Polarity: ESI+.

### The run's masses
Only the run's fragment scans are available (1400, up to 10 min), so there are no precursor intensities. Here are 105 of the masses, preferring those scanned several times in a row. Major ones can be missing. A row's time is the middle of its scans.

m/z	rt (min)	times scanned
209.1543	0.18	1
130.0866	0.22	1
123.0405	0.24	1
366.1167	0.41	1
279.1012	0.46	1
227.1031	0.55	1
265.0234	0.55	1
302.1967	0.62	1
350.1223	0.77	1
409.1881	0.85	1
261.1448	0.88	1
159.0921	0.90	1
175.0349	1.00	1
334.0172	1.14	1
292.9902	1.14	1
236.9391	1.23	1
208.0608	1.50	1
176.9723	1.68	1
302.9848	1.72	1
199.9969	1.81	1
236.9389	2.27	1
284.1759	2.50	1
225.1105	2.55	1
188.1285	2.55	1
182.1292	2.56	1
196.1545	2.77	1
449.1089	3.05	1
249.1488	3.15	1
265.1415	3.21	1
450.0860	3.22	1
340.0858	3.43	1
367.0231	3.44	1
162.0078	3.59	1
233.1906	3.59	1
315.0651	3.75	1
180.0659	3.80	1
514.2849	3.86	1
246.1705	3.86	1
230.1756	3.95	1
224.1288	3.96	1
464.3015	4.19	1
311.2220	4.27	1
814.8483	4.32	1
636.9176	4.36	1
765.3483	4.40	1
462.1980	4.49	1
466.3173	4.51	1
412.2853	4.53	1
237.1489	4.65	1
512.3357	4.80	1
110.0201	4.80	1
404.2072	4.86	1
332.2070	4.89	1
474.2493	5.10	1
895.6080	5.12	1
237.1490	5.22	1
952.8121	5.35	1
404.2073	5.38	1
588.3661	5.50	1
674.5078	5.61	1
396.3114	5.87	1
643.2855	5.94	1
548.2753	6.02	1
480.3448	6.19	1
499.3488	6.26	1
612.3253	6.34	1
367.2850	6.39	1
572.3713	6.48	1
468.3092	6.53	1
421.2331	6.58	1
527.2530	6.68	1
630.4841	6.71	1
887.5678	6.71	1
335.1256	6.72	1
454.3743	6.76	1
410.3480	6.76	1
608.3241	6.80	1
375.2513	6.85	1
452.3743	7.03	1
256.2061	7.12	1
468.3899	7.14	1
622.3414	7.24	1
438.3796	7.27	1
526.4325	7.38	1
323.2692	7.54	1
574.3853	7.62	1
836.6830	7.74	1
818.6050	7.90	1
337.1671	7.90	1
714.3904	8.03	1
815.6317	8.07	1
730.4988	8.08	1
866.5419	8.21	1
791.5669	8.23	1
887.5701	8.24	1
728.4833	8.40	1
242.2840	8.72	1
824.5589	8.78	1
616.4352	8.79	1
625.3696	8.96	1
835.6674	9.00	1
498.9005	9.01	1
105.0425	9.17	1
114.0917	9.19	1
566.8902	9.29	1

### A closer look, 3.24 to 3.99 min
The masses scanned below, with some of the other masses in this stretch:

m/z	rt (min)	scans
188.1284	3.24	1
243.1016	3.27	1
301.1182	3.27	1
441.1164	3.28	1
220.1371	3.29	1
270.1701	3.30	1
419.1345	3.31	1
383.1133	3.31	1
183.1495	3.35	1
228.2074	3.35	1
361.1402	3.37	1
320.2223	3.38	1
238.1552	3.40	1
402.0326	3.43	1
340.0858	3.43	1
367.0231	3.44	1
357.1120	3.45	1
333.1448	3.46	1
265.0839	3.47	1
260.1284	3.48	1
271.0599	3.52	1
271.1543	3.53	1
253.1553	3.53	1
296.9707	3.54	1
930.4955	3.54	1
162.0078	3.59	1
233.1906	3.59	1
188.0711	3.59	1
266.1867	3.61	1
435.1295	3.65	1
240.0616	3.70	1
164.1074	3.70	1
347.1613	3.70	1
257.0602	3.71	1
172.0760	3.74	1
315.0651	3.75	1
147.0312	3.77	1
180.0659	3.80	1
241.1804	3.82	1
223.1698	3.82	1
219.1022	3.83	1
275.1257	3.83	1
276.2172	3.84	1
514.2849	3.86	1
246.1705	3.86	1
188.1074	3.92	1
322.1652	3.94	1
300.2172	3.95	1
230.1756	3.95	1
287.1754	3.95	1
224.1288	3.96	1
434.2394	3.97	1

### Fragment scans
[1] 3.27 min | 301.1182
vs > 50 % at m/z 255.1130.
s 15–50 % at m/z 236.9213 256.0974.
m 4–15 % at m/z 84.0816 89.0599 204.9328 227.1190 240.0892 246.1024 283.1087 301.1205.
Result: Best ion formula, uncertain: C16H17N2O4+. Another ion of the same compound would help confirm this.
Peak formulas, by exact mass: 84.0816 = C5H10N+; 227.1190 = C14H15N2O+ loss of C2H2O3; 255.1130 = C15H15N2O2+ loss of CH2O2; 256.0974 = C15H14NO3+ loss of CH3NO; 283.1087 = C16H15N2O3+ loss of H2O; 301.1205 = precursor

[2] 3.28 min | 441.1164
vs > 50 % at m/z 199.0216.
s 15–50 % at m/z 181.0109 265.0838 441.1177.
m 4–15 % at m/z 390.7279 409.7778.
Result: C21H22NaO9+; most likely C21H22O9 as [M+Na]+. No structure assigned.
Peak formulas, by exact mass: 181.0109 = C6H6NaO5+; 199.0216 = C6H8NaO6+; 265.0838 = C15H14NaO3+; 441.1177 = precursor
Ranked candidates for C21H22O9 [M+Na]+: 12% Equol 4'-O-glucuronide, O=C(O)C1OC(Oc2ccc(C3COc4cc(O)ccc4C3)cc2)C(O)C(O)C1O; 10% Equol 7-O-glucuronide, O=C(O)C1OC(Oc2ccc3c(c2)OCC(c2ccc(O)cc2)C3)C(O)C(O)C1O; 78% not listed

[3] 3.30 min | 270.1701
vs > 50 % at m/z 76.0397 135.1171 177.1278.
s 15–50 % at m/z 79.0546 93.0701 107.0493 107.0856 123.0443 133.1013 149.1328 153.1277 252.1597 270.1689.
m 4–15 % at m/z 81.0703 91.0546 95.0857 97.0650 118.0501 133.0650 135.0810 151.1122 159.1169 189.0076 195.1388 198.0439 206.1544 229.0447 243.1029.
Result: Ion formula C14H24NO4+; adduct and structure open. Class: Carboxylic acids and derivatives.
Peak formulas, by exact mass: 76.0397 = C2H6NO2+; 79.0546 = C6H7+; 81.0703 = C6H9+; 91.0546 = C7H7+; 93.0701 = C7H9+; 95.0857 = C7H11+; 97.0650 = C6H9O+; 107.0493 = C7H7O+; 107.0856 = C8H11+; 118.0501 = C4H8NO3+; 123.0443 = C7H7O2+; 133.0650 = C9H9O+; 133.1013 = C10H13+; 135.0810 = C9H11O+; 135.1171 = C10H15+; 149.1328 = C11H17+; 151.1122 = C10H15O+; 153.1277 = C10H17O+; 159.1169 = C12H15+; 177.1278 = C12H17O+ loss of C2H7NO3; 195.1388 = C12H19O2+ loss of C2H5NO2; 206.1544 = C13H20NO+ loss of CH2O2 + H2O; 252.1597 = C14H22NO3+ loss of H2O; 270.1689 = precursor
Ranked candidates for C14H23NO4 [M+H]+: 12% CCCCCC1C(=O)CCC1CC(=O)NCC(=O)O (in silico); 88% not listed

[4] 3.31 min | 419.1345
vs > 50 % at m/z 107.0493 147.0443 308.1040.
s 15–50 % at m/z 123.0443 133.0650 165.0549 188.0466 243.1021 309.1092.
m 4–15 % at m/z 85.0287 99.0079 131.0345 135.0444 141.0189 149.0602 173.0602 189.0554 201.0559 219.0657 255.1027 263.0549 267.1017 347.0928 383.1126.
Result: Elutes with scan 2, and the two masses fit one molecule, C21H22O9, as [M+Na]+ there and [M+H]+ here. The ion is then C21H23O9+.
Peak formulas, by exact mass: 85.0287 = C4H5O2+; 99.0079 = C4H3O3+; 107.0493 = C7H7O+; 123.0443 = C7H7O2+; 131.0345 = C5H7O4+; 133.0650 = C9H9O+; 135.0444 = C8H7O2+; 141.0189 = C6H5O4+; 147.0443 = C9H7O2+; 149.0602 = C9H9O2+; 165.0549 = C9H9O3+; 173.0602 = C11H9O2+; 188.0466 = C11H8O3+•; 189.0554 = C11H9O3+; 201.0559 = C12H9O3+; 219.0657 = C12H11O4+; 243.1021 = C15H15O3+; 255.1027 = C16H15O3+; 263.0549 = C13H11O6+; 267.1017 = C17H15O3+; 308.1040 = C19H16O4+•; 347.0928 = C21H15O5+; 383.1126 = C21H19O7+ loss of 2 H2O
Ranked candidates for C21H22O9 [M+H]+: 48% Equol 7-O-glucuronide, O=C(O)C1OC(Oc2ccc3c(c2)OCC(c2ccc(O)cc2)C3)C(O)C(O)C1O; 11% Equol 4'-O-glucuronide, O=C(O)C1OC(Oc2ccc(C3COc4cc(O)ccc4C3)cc2)C(O)C(O)C1O; 41% not listed

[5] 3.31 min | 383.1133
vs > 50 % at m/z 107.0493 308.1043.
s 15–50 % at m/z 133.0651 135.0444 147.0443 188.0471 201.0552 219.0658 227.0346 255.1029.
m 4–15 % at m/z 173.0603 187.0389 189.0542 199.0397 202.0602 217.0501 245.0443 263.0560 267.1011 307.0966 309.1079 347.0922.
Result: Best ion formula, uncertain: C21H19O7+.
Peak formulas, by exact mass: 107.0493 = C7H7O+; 133.0651 = C9H9O+; 135.0444 = C8H7O2+; 147.0443 = C9H7O2+; 173.0603 = C11H9O2+; 187.0389 = C11H7O3+; 188.0471 = C11H8O3+•; 189.0542 = C11H9O3+; 199.0397 = C12H7O3+; 201.0552 = C12H9O3+; 217.0501 = C12H9O4+; 219.0658 = C12H11O4+; 227.0346 = C13H7O4+; 245.0443 = C13H9O5+; 255.1029 = C16H15O3+; 263.0560 = C13H11O6+; 267.1011 = C17H15O3+; 307.0966 = C19H15O4+ loss of C2H4O3; 308.1043 = C19H16O4+•; 347.0922 = C21H15O5+ loss of 2 H2O

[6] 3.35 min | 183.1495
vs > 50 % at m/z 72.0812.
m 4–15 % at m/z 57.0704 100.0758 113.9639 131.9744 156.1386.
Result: Ion formula C10H19N2O+; adduct and structure open.
Peak formulas, by exact mass: 57.0704 = C4H9+; 72.0812 = C4H10N+; 100.0758 = C5H10NO+ loss of C5H9N; 156.1386 = C9H18NO+ loss of HCN

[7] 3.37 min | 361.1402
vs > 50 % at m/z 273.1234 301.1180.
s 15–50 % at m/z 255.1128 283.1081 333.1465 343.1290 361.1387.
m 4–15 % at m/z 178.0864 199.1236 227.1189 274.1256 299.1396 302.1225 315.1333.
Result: C18H21N2O6+; most likely C18H20N2O6 as [M+H]+. No structure assigned.
Peak formulas, by exact mass: 178.0864 = C10H12NO2+; 199.1236 = C13H15N2+; 227.1189 = C14H15N2O+; 255.1128 = C15H15N2O2+; 273.1234 = C15H17N2O3+ loss of C3H4O3; 283.1081 = C16H15N2O3+ loss of C2H6O3; 299.1396 = C17H19N2O3+ loss of CH2O3; 301.1180 = C16H17N2O4+ loss of C2H4O2; 315.1333 = C17H19N2O4+ loss of CH2O2; 333.1465 = C17H21N2O5+ loss of CO; 343.1290 = C18H19N2O5+ loss of H2O; 361.1387 = precursor

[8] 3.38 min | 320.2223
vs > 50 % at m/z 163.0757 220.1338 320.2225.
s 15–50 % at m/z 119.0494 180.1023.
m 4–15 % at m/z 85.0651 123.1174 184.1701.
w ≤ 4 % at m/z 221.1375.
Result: C19H30NO3+; most likely C19H29NO3 as [M+H]+. No structure assigned.
Peak formulas, by exact mass: 85.0651 = C5H9O+; 119.0494 = C8H7O+; 123.1174 = C9H15+; 163.0757 = C10H11O2+; 180.1023 = C10H14NO2+; 184.1701 = C11H22NO+; 220.1338 = C13H18NO2+; 320.2225 = precursor
Ranked candidates for C19H29NO3 [M+H]+: 15% Cc1ccc(C(=O)OCCN2C(C)(C)CC(O)CC2(C)C)cc1 (in silico); 85% not listed

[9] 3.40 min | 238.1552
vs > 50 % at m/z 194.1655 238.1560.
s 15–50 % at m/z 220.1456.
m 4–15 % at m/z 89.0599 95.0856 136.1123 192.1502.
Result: C12H20N3O2+; most likely C12H19N3O2 as [M+H]+. No structure assigned.
Peak formulas, by exact mass: 95.0856 = C7H11+; 136.1123 = C9H14N+; 192.1502 = C11H18N3+ loss of CH2O2; 194.1655 = C11H20N3+ loss of CO2; 220.1456 = C12H18N3O+ loss of H2O; 238.1560 = precursor

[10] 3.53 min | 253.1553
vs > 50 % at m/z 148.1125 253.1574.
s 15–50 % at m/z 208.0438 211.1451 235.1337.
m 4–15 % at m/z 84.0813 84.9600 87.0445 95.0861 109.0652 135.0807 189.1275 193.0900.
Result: Precursor loses C2H2O to 211.1451. By mass alone: 148.1125 C10H14N+, 135.0807 C9H11O+, 109.0652 C7H9O+. Candidate ion formulas, none certain: C13H21N2O3+ 0.22. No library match.

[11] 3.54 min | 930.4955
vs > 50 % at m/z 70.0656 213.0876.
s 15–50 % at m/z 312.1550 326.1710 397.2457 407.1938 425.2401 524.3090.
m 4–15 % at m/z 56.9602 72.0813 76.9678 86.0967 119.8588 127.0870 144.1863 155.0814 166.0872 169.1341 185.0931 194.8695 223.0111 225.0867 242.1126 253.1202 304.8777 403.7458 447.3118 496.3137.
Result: C44H68N9O13+; most likely C44H67N9O13 as [M+H]+. No structure assigned.
Peak formulas, by exact mass: 70.0656 = C4H8N+; 72.0813 = C4H10N+; 86.0967 = C5H12N+; 127.0870 = C6H11N2O+; 155.0814 = C7H11N2O2+; 166.0872 = C9H12NO2+; 169.1341 = C9H17N2O+; 185.0931 = C8H13N2O3+; 213.0876 = C9H13N2O4+; 225.0867 = C10H13N2O4+; 253.1202 = C13H13N6+; 326.1710 = C15H24N3O5+

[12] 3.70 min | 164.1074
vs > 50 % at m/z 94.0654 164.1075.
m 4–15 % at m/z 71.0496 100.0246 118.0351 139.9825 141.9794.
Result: C10H14NO+; most likely C10H13NO as [M+H]+. No structure assigned.
Peak formulas, by exact mass: 71.0496 = C4H7O+ loss of C6H7N; 94.0654 = C6H8N+ loss of C4H6O; 164.1075 = precursor
Ranked candidates for C10H13NO [M+H]+: 43% N-phenylbutanamide, CCCC(=O)Nc1ccccc1; 3% 2-methyl-N-phenylpropanamide, CC(C)C(=O)Nc1ccccc1; 54% not listed

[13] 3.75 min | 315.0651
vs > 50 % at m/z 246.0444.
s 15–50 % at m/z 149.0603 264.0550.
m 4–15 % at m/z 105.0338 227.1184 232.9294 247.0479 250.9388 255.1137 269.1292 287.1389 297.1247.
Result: Candidate ion formulas, none certain: C12H15N2O6S+ 0.81; C15H12ClN4O2+ 0.13. Top candidate: [M+H]+ of C12H14N2O6S. If C12H15N2O6S+: fragment formulas: 246.0444 C9H12NO5S+, 149.0603 C9H9O2+, 105.0338 C7H5O+. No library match.

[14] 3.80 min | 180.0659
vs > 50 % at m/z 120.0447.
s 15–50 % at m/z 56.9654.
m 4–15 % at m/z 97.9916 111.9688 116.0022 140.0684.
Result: [M+H]+ of C9H9NO3; best candidate, uncertain: N-Acetylanthranilic acid, CC(=O)Nc1ccccc1C(=O)O.
Peak formulas, by exact mass: 120.0447 = C7H6NO+ loss of C2H4O2
Ranked candidates for C9H9NO3 [M+H]+: 55% N-Acetylanthranilic acid, CC(=O)Nc1ccccc1C(=O)O; 5% Methyl N-formylanthranilate, COC(=O)c1ccccc1NC=O; 40% not listed

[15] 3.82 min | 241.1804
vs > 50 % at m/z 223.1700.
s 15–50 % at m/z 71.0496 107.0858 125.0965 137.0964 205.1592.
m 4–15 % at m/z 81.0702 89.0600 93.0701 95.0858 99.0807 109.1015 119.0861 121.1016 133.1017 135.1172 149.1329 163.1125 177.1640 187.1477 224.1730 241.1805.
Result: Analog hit: FA 18:2;O | [M+H]+ | delta -56.0626 | -C4H8. (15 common, 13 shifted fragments) Formula C14H24O3, [M+H]+. The scaffold is a hypothesis.
Peak formulas, by exact mass: 71.0496 = C4H7O+; 81.0702 = C6H9+; 93.0701 = C7H9+; 95.0858 = C7H11+; 99.0807 = C6H11O+; 107.0858 = C8H11+; 109.1015 = C8H13+; 119.0861 = C9H11+; 121.1016 = C9H13+; 125.0965 = C8H13O+; 135.1172 = C10H15+; 149.1329 = C11H17+ loss of C3H8O3; 163.1125 = C11H15O+; 177.1640 = C13H21+ loss of CH2O2 + H2O; 187.1477 = C14H19+ loss of 3 H2O; 205.1592 = C14H21O+ loss of 2 H2O; 223.1700 = C14H23O2+ loss of H2O; 241.1805 = precursor

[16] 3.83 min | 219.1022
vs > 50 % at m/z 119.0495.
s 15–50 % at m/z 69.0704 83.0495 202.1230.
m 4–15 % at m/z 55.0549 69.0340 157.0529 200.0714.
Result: Ion formula C13H15O3+; adduct and structure open.
Peak formulas, by exact mass: 55.0549 = C4H7+; 69.0340 = C4H5O+; 69.0704 = C5H9+; 83.0495 = C5H7O+; 119.0495 = C8H7O+
Ranked candidates for C13H16O4 [M+H-H2O]+: 10% [(2R,3R)-3-hydroxyoxolan-2-yl]methyl 4-methylbenzoate, Cc1ccc(C(=O)OCC2OCCC2O)cc1; 90% not listed

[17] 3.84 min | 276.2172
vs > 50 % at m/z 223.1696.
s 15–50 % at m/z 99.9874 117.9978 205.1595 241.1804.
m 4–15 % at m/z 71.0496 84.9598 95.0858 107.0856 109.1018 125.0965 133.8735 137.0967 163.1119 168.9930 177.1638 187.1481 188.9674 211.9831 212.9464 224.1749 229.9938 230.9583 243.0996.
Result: C14H30NO4+; most likely C14H26O4 as [M+NH4]+. No structure assigned.
Peak formulas, by exact mass: 71.0496 = C4H7O+; 95.0858 = C7H11+; 107.0856 = C8H11+; 109.1018 = C8H13+; 125.0965 = C8H13O+; 137.0967 = C9H13O+; 163.1119 = C11H15O+; 177.1638 = C13H21+; 187.1481 = C14H19+; 205.1595 = C14H21O+; 223.1696 = C14H23O2+ loss of 2 H2O + NH3; 241.1804 = C14H25O3+ loss of H2O + NH3

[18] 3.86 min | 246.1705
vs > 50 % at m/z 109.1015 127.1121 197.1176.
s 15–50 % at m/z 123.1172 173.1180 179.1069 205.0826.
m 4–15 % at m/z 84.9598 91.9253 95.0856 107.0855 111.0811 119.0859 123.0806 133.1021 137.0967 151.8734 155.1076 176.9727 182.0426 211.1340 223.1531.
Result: C12H24NO4+; most likely C12H20O4 as [M+NH4]+. No structure assigned. Class: Keto acids and derivatives.
Peak formulas, by exact mass: 95.0856 = C7H11+; 107.0855 = C8H11+; 109.1015 = C8H13+; 111.0811 = C7H11O+; 119.0859 = C9H11+; 123.0806 = C8H11O+; 123.1172 = C9H15+; 127.1121 = C8H15O+; 133.1021 = C10H13+; 137.0967 = C9H13O+; 155.1076 = C9H15O2+ loss of C3H9NO2; 173.1180 = C9H17O3+ loss of C3H7NO; 179.1069 = C11H15O2+; 197.1176 = C11H17O3+; 211.1340 = C12H19O3+ loss of H2O + NH3

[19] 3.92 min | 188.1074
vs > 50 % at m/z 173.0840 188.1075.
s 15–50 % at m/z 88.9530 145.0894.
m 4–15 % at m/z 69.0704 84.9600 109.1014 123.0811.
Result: Ion formula C12H14NO+; adduct and structure open.
Peak formulas, by exact mass: 69.0704 = C5H9+; 123.0811 = C8H11O+ loss of C4H3N; 145.0894 = C10H11N+•; 173.0840 = C11H11NO+•; 188.1075 = precursor

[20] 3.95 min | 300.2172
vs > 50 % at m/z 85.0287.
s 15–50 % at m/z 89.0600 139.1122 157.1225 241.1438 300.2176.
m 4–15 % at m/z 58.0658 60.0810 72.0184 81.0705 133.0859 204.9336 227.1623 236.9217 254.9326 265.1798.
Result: [M+H]+ of CAR 9:1, C16H29NO4 (rule-based lipid annotation).
Peak formulas, by exact mass: 58.0658 = C3H8N+; 60.0810 = C3H10N+; 81.0705 = C6H9+; 85.0287 = C4H5O2+; 139.1122 = C9H15O+; 157.1225 = C9H17O2+; 241.1438 = C13H21O4+ loss of C3H9N; 265.1798 = C16H25O3+ loss of H2O + NH3; 300.2176 = precursor

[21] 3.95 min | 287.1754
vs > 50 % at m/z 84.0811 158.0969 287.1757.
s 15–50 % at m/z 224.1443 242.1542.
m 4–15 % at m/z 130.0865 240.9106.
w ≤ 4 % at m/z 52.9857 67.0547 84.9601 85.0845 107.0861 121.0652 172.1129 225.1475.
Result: Best ion formula, uncertain: C17H23N2O2+.
Peak formulas, by exact mass: 67.0547 = C5H7+; 84.0811 = C5H10N+; 107.0861 = C8H11+; 121.0652 = C8H9O+; 130.0865 = C6H12NO2+; 158.0969 = C11H12N+; 172.1129 = C12H14N+; 224.1443 = C16H18N+ loss of CH5NO2; 242.1542 = C16H20NO+ loss of CH3NO; 287.1757 = precursor

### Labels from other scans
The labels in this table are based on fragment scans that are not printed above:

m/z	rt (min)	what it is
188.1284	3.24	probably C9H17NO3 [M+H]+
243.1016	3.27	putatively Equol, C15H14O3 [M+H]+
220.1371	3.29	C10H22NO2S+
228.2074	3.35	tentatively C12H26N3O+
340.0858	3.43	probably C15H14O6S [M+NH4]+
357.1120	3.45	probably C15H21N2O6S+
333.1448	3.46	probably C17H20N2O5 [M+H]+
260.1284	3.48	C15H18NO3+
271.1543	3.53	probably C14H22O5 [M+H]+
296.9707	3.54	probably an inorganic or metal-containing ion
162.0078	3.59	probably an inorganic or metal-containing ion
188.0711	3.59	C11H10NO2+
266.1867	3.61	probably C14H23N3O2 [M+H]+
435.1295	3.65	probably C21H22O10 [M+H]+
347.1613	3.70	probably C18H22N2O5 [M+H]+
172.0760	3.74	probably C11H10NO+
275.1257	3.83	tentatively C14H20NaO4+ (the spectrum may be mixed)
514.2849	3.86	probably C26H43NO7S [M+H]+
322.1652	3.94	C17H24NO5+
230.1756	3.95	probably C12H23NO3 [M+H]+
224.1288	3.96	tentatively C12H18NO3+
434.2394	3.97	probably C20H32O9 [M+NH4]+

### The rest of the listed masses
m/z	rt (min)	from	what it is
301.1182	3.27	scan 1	tentatively C16H17N2O4+
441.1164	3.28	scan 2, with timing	probably [M+Na]+ of the molecule that gives 419.1345 (C21H22O9)
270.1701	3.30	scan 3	C14H24NO4+
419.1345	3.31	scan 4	probably C21H22O9 [M+H]+
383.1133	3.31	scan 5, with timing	probably [M+H-2H2O]+ of the molecule that gives 419.1345 (C21H22O9)
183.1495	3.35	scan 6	C10H19N2O+
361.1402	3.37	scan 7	probably C18H20N2O6 [M+H]+
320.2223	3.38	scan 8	probably C19H29NO3 [M+H]+
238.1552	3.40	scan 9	probably C12H19N3O2 [M+H]+
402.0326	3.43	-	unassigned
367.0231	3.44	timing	probably [M+2Na-H]+ of the molecule that gives 340.0858 (C15H14O6S)
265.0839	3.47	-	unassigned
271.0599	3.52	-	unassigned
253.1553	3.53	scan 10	unassigned
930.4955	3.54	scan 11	probably C44H67N9O13 [M+H]+
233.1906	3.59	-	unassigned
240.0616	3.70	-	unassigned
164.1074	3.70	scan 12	probably C10H13NO [M+H]+
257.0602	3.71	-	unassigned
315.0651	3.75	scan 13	unassigned
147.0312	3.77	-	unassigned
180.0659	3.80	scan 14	tentatively N-Acetylanthranilic acid, C9H9NO3 [M+H]+
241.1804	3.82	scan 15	probably C14H24O3 [M+H]+
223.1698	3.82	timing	probably [M+H-H2O]+ of the molecule that gives 241.1804 (C14H24O3)
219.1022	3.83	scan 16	C13H15O3+
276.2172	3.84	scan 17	probably C14H26O4 [M+NH4]+
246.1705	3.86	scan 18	probably C12H20O4 [M+NH4]+
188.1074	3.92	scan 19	C12H14NO+
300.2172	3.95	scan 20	CAR 9:1, C16H29NO4 [M+H]+
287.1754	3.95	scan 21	tentatively C17H23N2O2+

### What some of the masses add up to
- At 3.31 min, 3 masses probably come from one molecule, C21H22O9: 419.1345 [M+H]+, 441.1164 [M+Na]+ and 383.1133 [M+H-2H2O]+.
- At 3.43 min, 2 masses probably come from one molecule, C15H14O6S: 340.0858 [M+NH4]+ and 367.0231 [M+2Na-H]+.
- At 3.82 min, 2 masses probably come from one molecule, C14H24O3: 241.1804 [M+H]+ and 223.1698 [M+H-H2O]+.